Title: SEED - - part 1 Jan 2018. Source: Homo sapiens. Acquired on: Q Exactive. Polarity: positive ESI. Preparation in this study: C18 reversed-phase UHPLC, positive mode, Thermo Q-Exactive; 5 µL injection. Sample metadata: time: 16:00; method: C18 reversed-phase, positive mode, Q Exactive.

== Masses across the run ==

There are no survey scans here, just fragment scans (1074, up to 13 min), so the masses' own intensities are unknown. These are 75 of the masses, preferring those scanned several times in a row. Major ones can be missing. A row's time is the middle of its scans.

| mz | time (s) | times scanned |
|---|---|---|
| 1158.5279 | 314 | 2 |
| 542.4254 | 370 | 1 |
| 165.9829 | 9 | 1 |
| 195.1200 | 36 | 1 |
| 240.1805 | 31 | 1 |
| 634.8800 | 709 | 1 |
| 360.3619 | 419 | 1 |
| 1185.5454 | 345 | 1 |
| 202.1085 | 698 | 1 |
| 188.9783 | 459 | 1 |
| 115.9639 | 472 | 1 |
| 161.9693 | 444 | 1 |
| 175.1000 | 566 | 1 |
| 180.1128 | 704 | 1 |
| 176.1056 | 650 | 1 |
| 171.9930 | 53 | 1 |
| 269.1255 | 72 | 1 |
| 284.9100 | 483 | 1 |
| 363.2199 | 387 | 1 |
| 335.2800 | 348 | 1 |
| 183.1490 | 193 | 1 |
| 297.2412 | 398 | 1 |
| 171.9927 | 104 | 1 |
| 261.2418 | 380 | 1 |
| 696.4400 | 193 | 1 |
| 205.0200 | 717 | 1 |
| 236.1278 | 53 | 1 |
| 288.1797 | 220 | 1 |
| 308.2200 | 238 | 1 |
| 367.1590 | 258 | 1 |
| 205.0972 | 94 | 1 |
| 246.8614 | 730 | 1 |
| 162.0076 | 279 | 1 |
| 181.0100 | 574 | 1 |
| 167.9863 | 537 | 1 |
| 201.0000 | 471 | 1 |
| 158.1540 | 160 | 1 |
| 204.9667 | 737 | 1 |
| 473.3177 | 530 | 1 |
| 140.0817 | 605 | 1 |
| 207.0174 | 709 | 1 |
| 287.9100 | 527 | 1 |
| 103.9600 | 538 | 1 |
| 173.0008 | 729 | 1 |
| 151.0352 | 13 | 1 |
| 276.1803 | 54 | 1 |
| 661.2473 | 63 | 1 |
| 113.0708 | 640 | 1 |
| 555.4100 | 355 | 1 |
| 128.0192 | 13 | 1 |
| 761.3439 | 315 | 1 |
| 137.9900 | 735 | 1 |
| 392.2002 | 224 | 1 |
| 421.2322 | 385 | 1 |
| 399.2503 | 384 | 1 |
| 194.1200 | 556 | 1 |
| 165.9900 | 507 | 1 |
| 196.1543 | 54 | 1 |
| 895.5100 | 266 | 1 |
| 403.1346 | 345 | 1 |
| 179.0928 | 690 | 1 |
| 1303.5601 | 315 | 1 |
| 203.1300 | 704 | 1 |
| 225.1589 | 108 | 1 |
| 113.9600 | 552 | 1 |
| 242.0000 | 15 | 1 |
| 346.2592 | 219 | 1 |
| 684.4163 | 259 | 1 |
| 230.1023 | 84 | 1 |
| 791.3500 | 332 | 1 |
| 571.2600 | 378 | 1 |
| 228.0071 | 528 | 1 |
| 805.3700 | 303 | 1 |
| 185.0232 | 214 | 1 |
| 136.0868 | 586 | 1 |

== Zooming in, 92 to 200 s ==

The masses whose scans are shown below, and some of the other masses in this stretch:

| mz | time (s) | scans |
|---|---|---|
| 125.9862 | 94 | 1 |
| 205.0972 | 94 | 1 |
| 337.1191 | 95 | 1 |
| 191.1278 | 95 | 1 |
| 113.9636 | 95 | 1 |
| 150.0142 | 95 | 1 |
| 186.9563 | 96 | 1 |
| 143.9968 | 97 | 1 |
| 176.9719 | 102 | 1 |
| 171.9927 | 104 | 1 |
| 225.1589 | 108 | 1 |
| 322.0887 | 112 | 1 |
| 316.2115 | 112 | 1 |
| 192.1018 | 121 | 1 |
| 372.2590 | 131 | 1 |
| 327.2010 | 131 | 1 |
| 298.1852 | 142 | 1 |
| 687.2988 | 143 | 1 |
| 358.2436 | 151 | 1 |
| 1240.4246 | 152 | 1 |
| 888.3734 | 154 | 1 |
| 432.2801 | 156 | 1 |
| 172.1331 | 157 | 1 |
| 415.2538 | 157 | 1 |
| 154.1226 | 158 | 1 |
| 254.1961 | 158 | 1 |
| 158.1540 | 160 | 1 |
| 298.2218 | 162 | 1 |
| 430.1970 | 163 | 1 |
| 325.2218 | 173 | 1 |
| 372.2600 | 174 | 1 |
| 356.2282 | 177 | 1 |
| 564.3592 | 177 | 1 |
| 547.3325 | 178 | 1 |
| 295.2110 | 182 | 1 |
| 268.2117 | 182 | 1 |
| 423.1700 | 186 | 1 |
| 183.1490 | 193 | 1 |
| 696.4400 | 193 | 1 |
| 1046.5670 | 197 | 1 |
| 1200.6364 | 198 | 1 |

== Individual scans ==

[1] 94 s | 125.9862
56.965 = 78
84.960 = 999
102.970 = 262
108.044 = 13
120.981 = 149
Reads as calcium adduct ion (CaC3H4NO2+). (p = 0.65)

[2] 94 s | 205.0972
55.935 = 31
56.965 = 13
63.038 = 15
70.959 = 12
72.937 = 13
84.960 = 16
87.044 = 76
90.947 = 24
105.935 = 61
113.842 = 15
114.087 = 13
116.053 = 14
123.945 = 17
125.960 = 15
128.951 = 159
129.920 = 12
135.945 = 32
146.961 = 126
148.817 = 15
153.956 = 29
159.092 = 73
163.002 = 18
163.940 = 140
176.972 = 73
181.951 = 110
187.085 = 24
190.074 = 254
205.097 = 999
Ion C11H13N2O2+, likely [M+H]+ of C11H12N2O2; structure open.

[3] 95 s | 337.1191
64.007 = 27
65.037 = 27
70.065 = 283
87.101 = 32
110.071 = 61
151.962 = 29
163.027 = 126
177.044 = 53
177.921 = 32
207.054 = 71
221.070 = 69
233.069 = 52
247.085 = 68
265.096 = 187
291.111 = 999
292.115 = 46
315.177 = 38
Small ions: 110.071 C5H8N3+, 70.065 C4H8N+.

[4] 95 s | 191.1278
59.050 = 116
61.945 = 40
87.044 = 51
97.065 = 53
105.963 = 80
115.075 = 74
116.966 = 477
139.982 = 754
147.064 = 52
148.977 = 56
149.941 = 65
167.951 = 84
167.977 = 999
Best ion formula, uncertain: C9H19O4+. The call may need more than this one scan. Much of the strong signal is not assigned to this ion.

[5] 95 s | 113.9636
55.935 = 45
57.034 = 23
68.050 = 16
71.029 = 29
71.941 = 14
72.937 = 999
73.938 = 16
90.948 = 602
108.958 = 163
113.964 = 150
Reads as iron adduct ion (FeC2H4NO+). (p = 0.97)

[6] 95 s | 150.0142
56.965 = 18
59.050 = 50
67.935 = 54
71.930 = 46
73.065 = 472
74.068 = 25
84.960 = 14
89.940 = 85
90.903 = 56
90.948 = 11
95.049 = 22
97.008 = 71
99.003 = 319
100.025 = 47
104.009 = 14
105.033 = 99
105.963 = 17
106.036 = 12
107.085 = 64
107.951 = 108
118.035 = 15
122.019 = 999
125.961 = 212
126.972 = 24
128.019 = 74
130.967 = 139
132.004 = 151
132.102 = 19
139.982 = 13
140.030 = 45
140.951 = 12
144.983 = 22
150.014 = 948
Losses from the precursor: H2O to 132.004, CO to 122.019.

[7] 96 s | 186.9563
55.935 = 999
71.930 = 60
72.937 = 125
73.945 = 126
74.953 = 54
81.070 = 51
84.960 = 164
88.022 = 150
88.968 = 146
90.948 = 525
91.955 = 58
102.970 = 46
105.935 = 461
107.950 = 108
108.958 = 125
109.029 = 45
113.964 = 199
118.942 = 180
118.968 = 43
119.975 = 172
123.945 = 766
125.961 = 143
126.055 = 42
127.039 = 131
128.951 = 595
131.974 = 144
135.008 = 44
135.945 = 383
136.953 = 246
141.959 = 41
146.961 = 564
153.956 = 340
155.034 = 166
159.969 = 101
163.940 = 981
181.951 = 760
Likely inorganic or metal-containing ion. (p = 0.80)

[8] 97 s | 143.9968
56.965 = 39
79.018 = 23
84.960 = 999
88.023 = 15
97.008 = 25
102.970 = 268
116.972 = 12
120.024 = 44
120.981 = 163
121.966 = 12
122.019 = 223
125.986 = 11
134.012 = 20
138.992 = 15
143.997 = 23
Likely inorganic or metal-containing ion. (p = 0.80)

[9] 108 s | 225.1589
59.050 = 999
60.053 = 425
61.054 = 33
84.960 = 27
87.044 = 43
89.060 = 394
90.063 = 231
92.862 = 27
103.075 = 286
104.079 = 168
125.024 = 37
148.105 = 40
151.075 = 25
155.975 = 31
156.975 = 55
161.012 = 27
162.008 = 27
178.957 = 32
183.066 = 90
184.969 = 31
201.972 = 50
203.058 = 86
Small ions: 103.075 C5H11O2+, 89.060 C4H9O2+, 59.050 C3H7O+.

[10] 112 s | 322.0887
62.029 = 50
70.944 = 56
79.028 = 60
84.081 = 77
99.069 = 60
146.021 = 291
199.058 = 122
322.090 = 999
Ion C13H17NNaO7+, likely [M+Na]+ of C13H17NO7; structure open. A better scan would help confirm this. (p = 0.87).
Chance of each structure for C13H17NO7 [M+Na]+: 0.17 COC1C(O)C(O)C(O)C(O)C1OC(=O)c1cccnc1 | 0.11 COC1OC(COC(=O)c2ccccn2)C(O)C(O)C1O | 0.10 COC1OC(COC(=O)c2cccnc2)C(O)C(O)C1O (in silico) | 0.62 not listed
Assigned peaks: m/z 322.090 C13H17NNaO7+ precursor | m/z 199.058 C7H12NaO5+ | m/z 146.021 C6H5NNaO2+ | m/z 84.081 C5H10N+

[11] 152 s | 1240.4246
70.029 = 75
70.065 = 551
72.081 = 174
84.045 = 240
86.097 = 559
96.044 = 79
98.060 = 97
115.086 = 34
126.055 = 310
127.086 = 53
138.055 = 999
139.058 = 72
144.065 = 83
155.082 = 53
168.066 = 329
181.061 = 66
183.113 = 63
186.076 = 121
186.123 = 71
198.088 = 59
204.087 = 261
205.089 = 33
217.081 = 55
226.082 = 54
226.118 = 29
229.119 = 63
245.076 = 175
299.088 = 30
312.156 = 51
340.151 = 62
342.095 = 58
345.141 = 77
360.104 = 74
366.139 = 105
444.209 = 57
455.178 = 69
Small ions: 168.066 C8H10NO3+, 155.082 C7H11N2O2+, 144.065 C6H10NO3+, 138.055 C7H8NO2+, 127.086 C6H11N2O+, 126.055 C6H8NO2+, 98.060 C5H8NO+, 96.044 C5H6NO+, 86.097 C5H12N+, 84.045 C4H6NO+, 72.081 C4H10N+, 70.065 C4H8N+, 70.029 C3H4NO+.

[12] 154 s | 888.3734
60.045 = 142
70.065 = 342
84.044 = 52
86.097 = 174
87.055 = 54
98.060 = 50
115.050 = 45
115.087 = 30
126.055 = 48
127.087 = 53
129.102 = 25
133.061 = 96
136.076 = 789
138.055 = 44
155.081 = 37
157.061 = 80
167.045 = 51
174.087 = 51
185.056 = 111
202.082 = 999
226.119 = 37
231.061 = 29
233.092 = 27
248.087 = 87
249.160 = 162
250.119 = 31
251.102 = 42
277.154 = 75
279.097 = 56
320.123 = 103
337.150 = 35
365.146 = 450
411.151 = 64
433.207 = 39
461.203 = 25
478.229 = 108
Ion C39H54N9O15+, likely [M+H]+ of C39H53N9O15; structure open. (p = 0.78).
Assigned peaks: m/z 320.123 C15H18N3O5+ | m/z 279.097 C13H15N2O5+ | m/z 277.154 C15H21N2O3+ | m/z 251.102 C12H15N2O4+ | m/z 249.160 C14H21N2O2+ | m/z 248.087 C8H14N3O6+ | m/z 202.082 C7H12N3O4+ | m/z 185.056 C7H9N2O4+ | m/z 174.087 C6H12N3O3+ | m/z 167.045 C7H7N2O3+ | m/z 157.061 C6H9N2O3+ | m/z 138.055 C7H8NO2+ | m/z 136.076 C8H10NO+ | m/z 133.061 C4H9N2O3+ | m/z 127.087 C6H11N2O+ | m/z 126.055 C6H8NO2+ | m/z 115.050 C4H7N2O2+ | m/z 98.060 C5H8NO+ | m/z 87.055 C3H7N2O+ | m/z 86.097 C5H12N+ | m/z 84.044 C4H6NO+ | m/z 70.065 C4H8N+ | m/z 60.045 C2H6NO+

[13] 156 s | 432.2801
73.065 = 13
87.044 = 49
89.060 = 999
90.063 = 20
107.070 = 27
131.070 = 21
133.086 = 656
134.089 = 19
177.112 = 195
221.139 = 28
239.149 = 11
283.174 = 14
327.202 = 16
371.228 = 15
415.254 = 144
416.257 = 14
[M+NH4]+ of C18H38O10, probably Nonaethylene glycol, OCCOCCOCCOCCOCCOCCOCCOCCOCCO. (p = 0.88). Class: Organooxygen compounds.
Chance of each structure for C18H38O10 [M+NH4]+: 0.88 Nonaethylene glycol, OCCOCCOCCOCCOCCOCCOCCOCCOCCO | 0.12 not listed
Assigned peaks: m/z 415.254 C18H39O10+ loss of NH3 | m/z 177.112 C8H17O4+ (piece *CCOCCOCCOCCO) | m/z 133.086 C6H13O3+ (piece *CCOCCOCCO) | m/z 89.060 C4H9O2+ (piece *CCOCCO) | m/z 87.044 C4H7O2+

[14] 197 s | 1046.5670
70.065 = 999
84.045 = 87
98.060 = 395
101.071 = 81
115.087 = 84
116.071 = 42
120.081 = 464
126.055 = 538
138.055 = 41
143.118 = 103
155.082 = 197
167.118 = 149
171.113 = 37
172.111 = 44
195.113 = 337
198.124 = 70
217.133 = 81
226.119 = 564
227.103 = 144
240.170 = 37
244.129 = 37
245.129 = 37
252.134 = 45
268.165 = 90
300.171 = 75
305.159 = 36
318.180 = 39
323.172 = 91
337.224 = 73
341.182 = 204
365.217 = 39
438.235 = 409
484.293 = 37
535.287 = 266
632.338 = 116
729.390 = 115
Small ions: 167.118 C9H15N2O+, 155.082 C7H11N2O2+, 143.118 C7H15N2O+, 126.055 C6H8NO2+, 120.081 C8H10N+, 115.087 C5H11N2O+, 101.071 C4H9N2O+, 98.060 C5H8NO+, 84.045 C4H6NO+, 70.065 C4H8N+.

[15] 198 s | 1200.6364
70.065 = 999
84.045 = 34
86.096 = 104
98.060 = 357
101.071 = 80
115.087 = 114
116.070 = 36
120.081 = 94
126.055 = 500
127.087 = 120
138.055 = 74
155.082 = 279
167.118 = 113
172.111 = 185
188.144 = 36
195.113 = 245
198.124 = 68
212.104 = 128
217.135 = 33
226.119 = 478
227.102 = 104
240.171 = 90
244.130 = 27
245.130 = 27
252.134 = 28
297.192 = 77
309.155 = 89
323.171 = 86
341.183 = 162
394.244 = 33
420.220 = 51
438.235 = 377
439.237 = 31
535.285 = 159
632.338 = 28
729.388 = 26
Best ion formula, uncertain: C59H86N13O14+. (p = 0.53).
Assigned peaks: m/z 240.171 C12H22N3O2+ | m/z 227.102 C10H15N2O4+ | m/z 226.119 C10H16N3O3+ | m/z 212.104 C9H14N3O3+ | m/z 198.124 C9H16N3O2+ | m/z 195.113 C10H15N2O2+ | m/z 172.111 C12H14N+ | m/z 167.118 C9H15N2O+ | m/z 155.082 C7H11N2O2+ | m/z 138.055 C7H8NO2+ | m/z 127.087 C6H11N2O+ | m/z 126.055 C6H8NO2+ | m/z 120.081 C8H10N+ | m/z 115.087 C5H11N2O+ | m/z 101.071 C4H9N2O+ | m/z 98.060 C5H8NO+ | m/z 86.096 C5H12N+ | m/z 70.065 C4H8N+

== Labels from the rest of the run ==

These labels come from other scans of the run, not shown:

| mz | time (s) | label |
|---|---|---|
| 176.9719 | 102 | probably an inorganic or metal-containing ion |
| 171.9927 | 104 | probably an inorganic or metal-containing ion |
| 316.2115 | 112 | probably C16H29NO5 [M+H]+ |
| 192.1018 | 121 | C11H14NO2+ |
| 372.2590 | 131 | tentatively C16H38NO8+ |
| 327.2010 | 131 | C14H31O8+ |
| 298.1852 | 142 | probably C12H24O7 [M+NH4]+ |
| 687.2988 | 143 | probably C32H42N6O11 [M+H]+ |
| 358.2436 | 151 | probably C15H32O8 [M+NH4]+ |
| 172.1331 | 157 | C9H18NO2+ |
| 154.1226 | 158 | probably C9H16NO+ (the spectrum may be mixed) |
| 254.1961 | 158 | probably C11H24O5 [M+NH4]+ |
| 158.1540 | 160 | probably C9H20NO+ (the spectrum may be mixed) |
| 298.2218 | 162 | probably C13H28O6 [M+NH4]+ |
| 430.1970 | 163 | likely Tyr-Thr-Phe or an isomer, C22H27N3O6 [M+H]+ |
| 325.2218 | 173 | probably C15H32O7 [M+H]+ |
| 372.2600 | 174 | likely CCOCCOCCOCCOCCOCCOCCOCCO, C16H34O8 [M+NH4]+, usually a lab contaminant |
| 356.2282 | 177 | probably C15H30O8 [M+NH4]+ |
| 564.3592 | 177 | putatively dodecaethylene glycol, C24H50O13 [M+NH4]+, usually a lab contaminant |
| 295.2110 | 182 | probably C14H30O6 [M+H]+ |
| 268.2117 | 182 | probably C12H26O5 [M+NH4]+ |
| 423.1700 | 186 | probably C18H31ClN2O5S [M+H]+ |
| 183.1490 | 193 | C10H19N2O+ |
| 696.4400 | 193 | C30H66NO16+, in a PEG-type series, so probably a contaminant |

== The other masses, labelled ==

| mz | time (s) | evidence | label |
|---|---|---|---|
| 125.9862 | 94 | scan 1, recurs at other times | probably a calcium adduct ion (perhaps background, or a peak's tail) |
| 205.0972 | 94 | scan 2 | probably C11H12N2O2 [M+H]+ |
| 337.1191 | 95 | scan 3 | unknown |
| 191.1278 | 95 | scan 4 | tentatively C9H19O4+ (the spectrum may be mixed) |
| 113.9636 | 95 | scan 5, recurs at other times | probably an iron adduct ion (perhaps background, or a peak's tail) |
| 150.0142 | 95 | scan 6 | unknown |
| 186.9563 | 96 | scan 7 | probably an inorganic or metal-containing ion |
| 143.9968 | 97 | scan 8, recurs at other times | probably an inorganic or metal-containing ion (perhaps background, or a peak's tail) |
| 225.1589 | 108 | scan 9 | unknown |
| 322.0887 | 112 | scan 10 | probably C13H17NO7 [M+Na]+ |
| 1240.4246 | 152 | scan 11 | unknown |
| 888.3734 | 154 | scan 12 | probably C39H53N9O15 [M+H]+ |
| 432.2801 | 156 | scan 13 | likely Nonaethylene glycol, C18H38O10 [M+NH4]+, usually a lab contaminant |
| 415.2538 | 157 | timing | probably [M+H]+ of the molecule that gives 432.2801 (likely Nonaethylene glycol), usually a lab contaminant |
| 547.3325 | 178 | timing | probably [M+H]+ of the molecule that gives 564.3592 (putatively dodecaethylene glycol), usually a lab contaminant |
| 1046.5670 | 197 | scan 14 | unknown |
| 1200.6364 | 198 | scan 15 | tentatively C59H86N13O14+ |

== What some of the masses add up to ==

- At 156 s, 2 masses probably come from one molecule, likely Nonaethylene glycol (C18H38O10), usually a lab contaminant: 432.2801 [M+NH4]+ and 415.2538 [M+H]+.
- At 177 s, 2 masses probably come from one molecule, putatively dodecaethylene glycol (C24H50O13), usually a lab contaminant: 564.3592 [M+NH4]+ and 547.3325 [M+H]+.